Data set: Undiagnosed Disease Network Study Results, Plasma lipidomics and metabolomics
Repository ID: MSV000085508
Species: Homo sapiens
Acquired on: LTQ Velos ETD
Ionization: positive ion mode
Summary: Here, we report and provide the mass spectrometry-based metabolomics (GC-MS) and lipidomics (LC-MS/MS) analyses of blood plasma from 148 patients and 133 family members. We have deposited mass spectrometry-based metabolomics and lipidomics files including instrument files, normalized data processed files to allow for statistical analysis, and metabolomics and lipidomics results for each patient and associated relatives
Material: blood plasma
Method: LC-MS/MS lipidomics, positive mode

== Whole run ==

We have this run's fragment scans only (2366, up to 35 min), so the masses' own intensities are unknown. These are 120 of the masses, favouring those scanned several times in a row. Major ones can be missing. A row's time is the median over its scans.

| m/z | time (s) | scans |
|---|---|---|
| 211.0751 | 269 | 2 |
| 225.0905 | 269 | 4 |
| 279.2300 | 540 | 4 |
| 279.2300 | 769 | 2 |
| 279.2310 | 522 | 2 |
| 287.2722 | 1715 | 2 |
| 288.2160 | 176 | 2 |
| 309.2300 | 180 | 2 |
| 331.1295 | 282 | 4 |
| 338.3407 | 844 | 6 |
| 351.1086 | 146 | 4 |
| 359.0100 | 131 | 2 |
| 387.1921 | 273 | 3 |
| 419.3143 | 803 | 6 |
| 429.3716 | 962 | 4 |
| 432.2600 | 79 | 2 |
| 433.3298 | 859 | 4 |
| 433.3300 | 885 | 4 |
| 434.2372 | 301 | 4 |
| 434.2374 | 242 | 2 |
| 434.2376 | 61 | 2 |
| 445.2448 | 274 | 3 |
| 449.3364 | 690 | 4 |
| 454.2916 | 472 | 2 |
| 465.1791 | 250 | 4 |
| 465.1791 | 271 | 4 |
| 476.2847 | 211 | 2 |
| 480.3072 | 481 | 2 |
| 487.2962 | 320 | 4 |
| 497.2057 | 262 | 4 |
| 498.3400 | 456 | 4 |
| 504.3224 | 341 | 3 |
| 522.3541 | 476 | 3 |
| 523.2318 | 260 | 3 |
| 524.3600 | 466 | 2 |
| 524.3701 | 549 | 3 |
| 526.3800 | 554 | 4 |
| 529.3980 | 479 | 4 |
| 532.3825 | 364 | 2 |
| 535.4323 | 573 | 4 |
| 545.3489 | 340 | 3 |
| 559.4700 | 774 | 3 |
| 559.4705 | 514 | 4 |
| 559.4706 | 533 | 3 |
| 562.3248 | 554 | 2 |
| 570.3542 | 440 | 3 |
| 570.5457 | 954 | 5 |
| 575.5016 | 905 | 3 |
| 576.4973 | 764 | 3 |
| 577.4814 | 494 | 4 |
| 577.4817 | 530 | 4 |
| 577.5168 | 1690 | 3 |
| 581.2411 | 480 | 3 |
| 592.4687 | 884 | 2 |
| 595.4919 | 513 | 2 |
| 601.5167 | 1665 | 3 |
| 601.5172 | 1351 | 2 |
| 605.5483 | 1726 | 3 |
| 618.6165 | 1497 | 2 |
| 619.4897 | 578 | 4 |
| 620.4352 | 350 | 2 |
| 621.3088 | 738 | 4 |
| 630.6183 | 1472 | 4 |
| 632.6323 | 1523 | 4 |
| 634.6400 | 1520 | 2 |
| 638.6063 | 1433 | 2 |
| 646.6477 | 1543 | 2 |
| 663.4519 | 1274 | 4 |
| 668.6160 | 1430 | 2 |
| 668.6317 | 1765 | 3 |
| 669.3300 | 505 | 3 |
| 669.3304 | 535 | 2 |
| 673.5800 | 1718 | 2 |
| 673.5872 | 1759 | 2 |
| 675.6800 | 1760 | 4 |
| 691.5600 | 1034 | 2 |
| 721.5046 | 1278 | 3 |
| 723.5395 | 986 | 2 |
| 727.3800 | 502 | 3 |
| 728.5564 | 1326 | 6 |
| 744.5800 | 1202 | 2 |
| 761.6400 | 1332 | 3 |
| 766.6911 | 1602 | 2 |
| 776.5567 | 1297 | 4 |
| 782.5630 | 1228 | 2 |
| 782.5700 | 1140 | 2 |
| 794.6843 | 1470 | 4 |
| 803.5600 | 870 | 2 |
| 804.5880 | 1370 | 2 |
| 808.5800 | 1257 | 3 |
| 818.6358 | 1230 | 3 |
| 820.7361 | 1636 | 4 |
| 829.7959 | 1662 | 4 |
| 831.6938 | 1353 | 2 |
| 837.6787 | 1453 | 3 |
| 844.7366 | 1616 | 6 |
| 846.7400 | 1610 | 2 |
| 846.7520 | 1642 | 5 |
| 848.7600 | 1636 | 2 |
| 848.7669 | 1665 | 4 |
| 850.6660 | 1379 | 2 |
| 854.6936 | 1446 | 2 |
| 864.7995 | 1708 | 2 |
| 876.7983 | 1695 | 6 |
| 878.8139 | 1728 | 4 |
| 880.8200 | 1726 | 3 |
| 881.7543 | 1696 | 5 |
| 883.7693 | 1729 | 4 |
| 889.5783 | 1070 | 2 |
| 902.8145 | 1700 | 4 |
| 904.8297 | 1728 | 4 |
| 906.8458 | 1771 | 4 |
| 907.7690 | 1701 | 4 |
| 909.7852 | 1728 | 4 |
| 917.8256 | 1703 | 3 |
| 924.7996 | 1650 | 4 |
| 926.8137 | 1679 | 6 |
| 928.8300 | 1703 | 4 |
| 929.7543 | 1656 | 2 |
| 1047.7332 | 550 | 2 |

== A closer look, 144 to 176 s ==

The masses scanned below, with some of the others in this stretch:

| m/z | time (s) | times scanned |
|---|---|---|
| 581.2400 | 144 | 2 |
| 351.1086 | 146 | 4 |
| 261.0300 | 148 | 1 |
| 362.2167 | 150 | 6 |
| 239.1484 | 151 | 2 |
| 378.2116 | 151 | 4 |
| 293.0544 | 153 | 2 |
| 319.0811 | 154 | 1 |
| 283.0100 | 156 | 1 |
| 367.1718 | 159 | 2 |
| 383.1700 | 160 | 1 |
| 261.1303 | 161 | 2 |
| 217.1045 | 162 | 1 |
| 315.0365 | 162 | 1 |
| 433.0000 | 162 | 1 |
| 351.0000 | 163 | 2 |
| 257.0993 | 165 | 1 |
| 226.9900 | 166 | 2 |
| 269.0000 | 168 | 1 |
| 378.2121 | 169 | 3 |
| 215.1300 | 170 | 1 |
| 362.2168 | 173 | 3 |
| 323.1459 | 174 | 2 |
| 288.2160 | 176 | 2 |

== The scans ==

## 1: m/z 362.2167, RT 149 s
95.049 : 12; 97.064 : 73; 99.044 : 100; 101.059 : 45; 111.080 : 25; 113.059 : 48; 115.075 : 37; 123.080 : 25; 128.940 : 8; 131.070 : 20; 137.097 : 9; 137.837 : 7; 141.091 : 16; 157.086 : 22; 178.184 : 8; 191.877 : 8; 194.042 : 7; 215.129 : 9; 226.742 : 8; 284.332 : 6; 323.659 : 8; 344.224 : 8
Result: Ion C17H32NO7+, likely [M+NH4]+ of C17H28O7; structure open. (p = 0.78).
Peaks:
  m/z 157.086 C8H13O3+
  m/z 141.091 C8H13O2+
  m/z 137.097 C9H13O+
  m/z 131.070 C6H11O3+
  m/z 123.080 C8H11O+
  m/z 115.075 C6H11O2+
  m/z 113.059 C6H9O2+
  m/z 111.080 C7H11O+
  m/z 101.059 C5H9O2+
  m/z 99.044 C5H7O2+
  m/z 97.064 C6H9O+
  m/z 95.049 C6H7O+

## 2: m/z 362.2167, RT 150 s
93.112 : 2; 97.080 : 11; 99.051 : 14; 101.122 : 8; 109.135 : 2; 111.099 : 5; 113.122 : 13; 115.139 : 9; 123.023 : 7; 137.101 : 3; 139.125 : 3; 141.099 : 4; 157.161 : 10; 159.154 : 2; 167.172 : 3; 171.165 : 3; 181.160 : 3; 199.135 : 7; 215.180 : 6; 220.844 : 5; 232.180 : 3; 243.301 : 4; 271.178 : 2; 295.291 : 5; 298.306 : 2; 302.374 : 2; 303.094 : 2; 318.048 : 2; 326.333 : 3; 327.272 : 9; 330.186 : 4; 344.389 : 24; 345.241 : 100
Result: Composition C17H32NO7+; not identified further. A better scan would help confirm this. Some main peaks are unassigned, so the spectrum may be mixed.

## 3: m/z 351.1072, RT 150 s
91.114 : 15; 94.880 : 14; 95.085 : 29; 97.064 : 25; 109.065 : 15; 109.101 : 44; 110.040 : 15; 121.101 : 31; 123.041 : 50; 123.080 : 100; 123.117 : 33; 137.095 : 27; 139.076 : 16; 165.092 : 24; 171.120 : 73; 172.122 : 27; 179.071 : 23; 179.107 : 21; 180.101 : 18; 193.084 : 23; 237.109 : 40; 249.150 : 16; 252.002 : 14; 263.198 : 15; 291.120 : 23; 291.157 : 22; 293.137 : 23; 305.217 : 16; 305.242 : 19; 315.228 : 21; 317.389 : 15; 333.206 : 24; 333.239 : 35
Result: Best ion formula, uncertain: C15H21ClN2NaO4+. (p = 0.57).
Possible structures for C15H21ClN2O4 [M+Na]+ (probability):
  COC(=O)NC(CC(C)C)C(=O)Nc1cc(OC)ccc1Cl 40%
  not listed 60%
Peaks:
  m/z 237.109 C11H18NaO4+
  m/z 193.084 C9H14NaO3+
  m/z 179.107 C11H15O2+
  m/z 179.071 C10H11O3+
  m/z 139.076 C8H11O2+
  m/z 137.095 C9H13O+
  m/z 123.117 C9H15+
  m/z 123.080 C8H11O+
  m/z 123.041 C5H8NaO2+
  m/z 121.101 C9H13+
  m/z 109.101 C8H13+
  m/z 109.065 C7H9O+
  m/z 97.064 C6H9O+
  m/z 95.085 C7H11+

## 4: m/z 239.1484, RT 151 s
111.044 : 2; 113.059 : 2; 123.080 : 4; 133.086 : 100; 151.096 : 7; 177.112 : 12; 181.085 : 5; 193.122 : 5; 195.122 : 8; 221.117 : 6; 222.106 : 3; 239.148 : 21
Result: Likely pentaethylene glycol, OCCOCCOCCOCCOCCO (C10H22O6, [M+H]+). (p = 0.89).
Possible structures for C10H22O6 [M+H]+ (probability):
  pentaethylene glycol, OCCOCCOCCOCCOCCO 89%
  not listed 11%
Peaks:
  m/z 239.148 C10H23O6+ (precursor)
  m/z 195.122 C8H19O5+ (loss of C2H4O)
  m/z 177.112 C8H17O4+ (*CCOCCOCCOCCO)
  m/z 151.096 C6H15O4+ (*OCCOCCOCCO)
  m/z 133.086 C6H13O3+ (*CCOCCOCCO)
  m/z 123.080 C8H11O+

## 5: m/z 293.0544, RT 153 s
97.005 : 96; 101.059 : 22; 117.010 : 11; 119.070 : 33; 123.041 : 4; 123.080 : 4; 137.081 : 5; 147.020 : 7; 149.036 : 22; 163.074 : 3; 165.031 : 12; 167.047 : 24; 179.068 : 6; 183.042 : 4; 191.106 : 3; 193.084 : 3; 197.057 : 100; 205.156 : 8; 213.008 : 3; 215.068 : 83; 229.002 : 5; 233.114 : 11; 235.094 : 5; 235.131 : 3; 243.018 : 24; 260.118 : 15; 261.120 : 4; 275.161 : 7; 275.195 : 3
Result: Reads as inorganic or metal-containing ion. A better scan would help confirm this. (p = 0.78)

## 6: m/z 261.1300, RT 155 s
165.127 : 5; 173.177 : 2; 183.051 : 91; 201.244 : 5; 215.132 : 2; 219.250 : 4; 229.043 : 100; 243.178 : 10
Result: Composition C10H22NaO6+; not identified further. This ion alone may not settle the call.

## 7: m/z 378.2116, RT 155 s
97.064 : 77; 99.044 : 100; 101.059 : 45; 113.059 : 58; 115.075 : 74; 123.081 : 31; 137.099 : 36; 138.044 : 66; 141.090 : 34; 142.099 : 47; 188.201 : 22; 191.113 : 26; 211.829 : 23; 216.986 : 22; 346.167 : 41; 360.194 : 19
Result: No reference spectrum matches. Formula candidates: C17H32NO8+, score 0.44. Small ions: 115.075 C6H11O2+, 113.059 C6H9O2+, 101.059 C5H9O2+, 99.044 C5H7O2+.

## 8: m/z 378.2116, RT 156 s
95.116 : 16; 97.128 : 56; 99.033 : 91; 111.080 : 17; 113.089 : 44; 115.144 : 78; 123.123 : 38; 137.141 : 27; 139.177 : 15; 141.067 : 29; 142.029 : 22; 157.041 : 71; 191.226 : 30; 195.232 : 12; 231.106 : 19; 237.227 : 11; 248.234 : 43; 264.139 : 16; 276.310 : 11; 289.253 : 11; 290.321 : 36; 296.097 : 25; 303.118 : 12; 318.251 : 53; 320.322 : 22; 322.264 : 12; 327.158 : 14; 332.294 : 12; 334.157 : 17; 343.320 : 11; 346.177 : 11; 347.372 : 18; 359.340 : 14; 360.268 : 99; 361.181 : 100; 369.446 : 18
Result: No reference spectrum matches. Formula: undetermined. Small ions: 111.080 C7H11O+.

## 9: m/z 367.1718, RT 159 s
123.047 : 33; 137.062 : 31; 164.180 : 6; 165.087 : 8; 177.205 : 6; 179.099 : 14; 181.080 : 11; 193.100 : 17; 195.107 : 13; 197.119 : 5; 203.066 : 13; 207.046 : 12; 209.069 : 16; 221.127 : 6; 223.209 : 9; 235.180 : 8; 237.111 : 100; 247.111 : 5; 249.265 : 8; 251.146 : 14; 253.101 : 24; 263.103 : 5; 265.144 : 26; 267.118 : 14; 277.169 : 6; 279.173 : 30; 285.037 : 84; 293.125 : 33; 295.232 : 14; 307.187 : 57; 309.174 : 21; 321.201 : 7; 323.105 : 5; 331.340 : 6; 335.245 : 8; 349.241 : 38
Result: Best ion formula, uncertain: C17H28NaO7+.

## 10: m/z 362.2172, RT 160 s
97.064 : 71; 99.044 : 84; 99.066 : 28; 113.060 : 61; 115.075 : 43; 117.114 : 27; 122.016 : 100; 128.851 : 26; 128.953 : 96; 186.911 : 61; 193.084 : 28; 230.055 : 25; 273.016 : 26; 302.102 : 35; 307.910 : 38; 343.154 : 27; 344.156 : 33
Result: Composition C17H32NO7+; not identified further. A better scan would help confirm this.

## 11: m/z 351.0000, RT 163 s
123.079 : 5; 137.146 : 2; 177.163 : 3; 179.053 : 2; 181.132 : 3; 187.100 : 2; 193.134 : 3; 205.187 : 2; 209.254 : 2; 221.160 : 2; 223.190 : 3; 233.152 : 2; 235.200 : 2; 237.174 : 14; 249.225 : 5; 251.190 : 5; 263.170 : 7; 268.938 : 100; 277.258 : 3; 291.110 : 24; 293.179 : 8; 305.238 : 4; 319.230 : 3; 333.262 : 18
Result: Likely salt cluster ion: C8H12O8Na5+. A better scan would help confirm this. (p = 0.95)

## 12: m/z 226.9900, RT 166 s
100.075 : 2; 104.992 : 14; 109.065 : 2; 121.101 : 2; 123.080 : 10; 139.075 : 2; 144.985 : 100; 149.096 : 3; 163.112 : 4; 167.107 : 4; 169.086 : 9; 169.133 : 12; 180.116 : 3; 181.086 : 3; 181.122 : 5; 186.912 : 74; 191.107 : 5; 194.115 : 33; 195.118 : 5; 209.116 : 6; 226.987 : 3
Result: Reads as inorganic or metal-containing ion. A better scan would help confirm this. (p = 0.78)

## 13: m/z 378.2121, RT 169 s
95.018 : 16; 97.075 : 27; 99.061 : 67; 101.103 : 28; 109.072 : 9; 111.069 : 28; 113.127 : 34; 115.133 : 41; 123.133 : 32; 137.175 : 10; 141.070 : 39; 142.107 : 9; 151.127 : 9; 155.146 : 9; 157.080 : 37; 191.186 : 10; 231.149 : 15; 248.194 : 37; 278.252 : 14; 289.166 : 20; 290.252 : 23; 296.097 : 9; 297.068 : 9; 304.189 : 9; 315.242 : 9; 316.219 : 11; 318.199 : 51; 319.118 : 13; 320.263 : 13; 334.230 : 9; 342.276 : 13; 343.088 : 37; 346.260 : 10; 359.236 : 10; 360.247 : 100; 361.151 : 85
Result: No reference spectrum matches. Formula: undetermined. Small ions: 141.070 C11H9+, 97.075 C5H9N2+.

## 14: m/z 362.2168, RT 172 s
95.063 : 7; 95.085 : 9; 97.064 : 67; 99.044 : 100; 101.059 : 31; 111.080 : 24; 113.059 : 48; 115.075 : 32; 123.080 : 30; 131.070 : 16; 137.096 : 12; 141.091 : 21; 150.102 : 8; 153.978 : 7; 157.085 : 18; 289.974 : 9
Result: Ion C17H32NO7+, likely [M+NH4]+ of C17H28O7; structure open. (p = 0.79).
Peaks:
  m/z 157.085 C8H13O3+
  m/z 141.091 C8H13O2+
  m/z 137.096 C9H13O+
  m/z 131.070 C6H11O3+
  m/z 123.080 C8H11O+
  m/z 115.075 C6H11O2+
  m/z 113.059 C6H9O2+
  m/z 111.080 C7H11O+
  m/z 101.059 C5H9O2+
  m/z 99.044 C5H7O2+
  m/z 97.064 C6H9O+
  m/z 95.085 C7H11+

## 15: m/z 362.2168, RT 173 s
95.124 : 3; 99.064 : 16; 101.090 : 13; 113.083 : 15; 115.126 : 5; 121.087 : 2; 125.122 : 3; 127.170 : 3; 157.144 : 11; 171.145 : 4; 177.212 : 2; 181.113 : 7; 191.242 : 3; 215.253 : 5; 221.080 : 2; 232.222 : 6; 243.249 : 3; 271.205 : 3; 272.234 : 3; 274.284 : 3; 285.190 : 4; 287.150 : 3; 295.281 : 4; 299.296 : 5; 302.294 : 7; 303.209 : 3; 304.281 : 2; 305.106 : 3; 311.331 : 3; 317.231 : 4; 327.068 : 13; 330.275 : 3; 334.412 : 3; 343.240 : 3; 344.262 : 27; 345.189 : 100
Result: Ion C17H32NO7+, likely [M+NH4]+ of C17H28O7; structure open. A better scan would help confirm this. (p = 0.75).
Peaks:
  m/z 345.189 C17H29O7+ (loss of NH3)

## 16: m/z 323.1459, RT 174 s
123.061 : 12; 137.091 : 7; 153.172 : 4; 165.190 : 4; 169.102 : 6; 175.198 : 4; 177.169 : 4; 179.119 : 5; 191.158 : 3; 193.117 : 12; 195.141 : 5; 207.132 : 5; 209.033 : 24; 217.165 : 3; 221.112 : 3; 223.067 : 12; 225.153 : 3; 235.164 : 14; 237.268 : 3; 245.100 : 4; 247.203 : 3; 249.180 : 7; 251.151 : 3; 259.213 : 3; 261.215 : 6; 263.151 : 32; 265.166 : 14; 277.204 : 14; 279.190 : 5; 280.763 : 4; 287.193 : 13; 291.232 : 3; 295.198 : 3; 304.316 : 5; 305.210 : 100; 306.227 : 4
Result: Best ion formula, uncertain: C15H24NaO6+. A better scan would help confirm this. Some main peaks are unassigned, so the spectrum may be mixed.

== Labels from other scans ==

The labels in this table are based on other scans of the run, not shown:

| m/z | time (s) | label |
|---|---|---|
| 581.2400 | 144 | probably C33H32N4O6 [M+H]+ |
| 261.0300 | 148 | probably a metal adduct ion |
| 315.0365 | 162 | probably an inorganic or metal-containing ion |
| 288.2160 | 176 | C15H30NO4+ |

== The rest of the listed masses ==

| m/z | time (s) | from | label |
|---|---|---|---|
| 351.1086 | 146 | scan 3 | tentatively C15H21ClN2NaO4+ |
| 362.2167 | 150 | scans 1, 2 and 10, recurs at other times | probably C17H28O7 [M+NH4]+ (perhaps background, or a peak's tail) |
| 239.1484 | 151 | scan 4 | likely pentaethylene glycol, C10H22O6 [M+H]+, usually a lab contaminant |
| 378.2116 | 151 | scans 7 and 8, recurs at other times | unknown (perhaps background, or a peak's tail) |
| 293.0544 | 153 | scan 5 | probably an inorganic or metal-containing ion |
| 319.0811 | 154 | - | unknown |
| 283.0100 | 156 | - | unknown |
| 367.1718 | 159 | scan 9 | tentatively C17H28NaO7+ |
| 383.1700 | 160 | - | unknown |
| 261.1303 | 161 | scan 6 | probably C10H22NaO6+ |
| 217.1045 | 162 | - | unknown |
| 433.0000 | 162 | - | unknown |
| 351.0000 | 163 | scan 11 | probably a salt cluster ion |
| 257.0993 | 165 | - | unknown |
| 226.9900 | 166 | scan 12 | probably an inorganic or metal-containing ion |
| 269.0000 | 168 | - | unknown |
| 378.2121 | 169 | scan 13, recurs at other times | unknown (perhaps background, or a peak's tail) |
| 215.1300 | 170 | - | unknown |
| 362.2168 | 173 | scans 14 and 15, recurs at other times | probably C17H28O7 [M+NH4]+ (perhaps background, or a peak's tail) |
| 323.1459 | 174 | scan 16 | tentatively C15H24NaO6+ (the spectrum may be mixed) |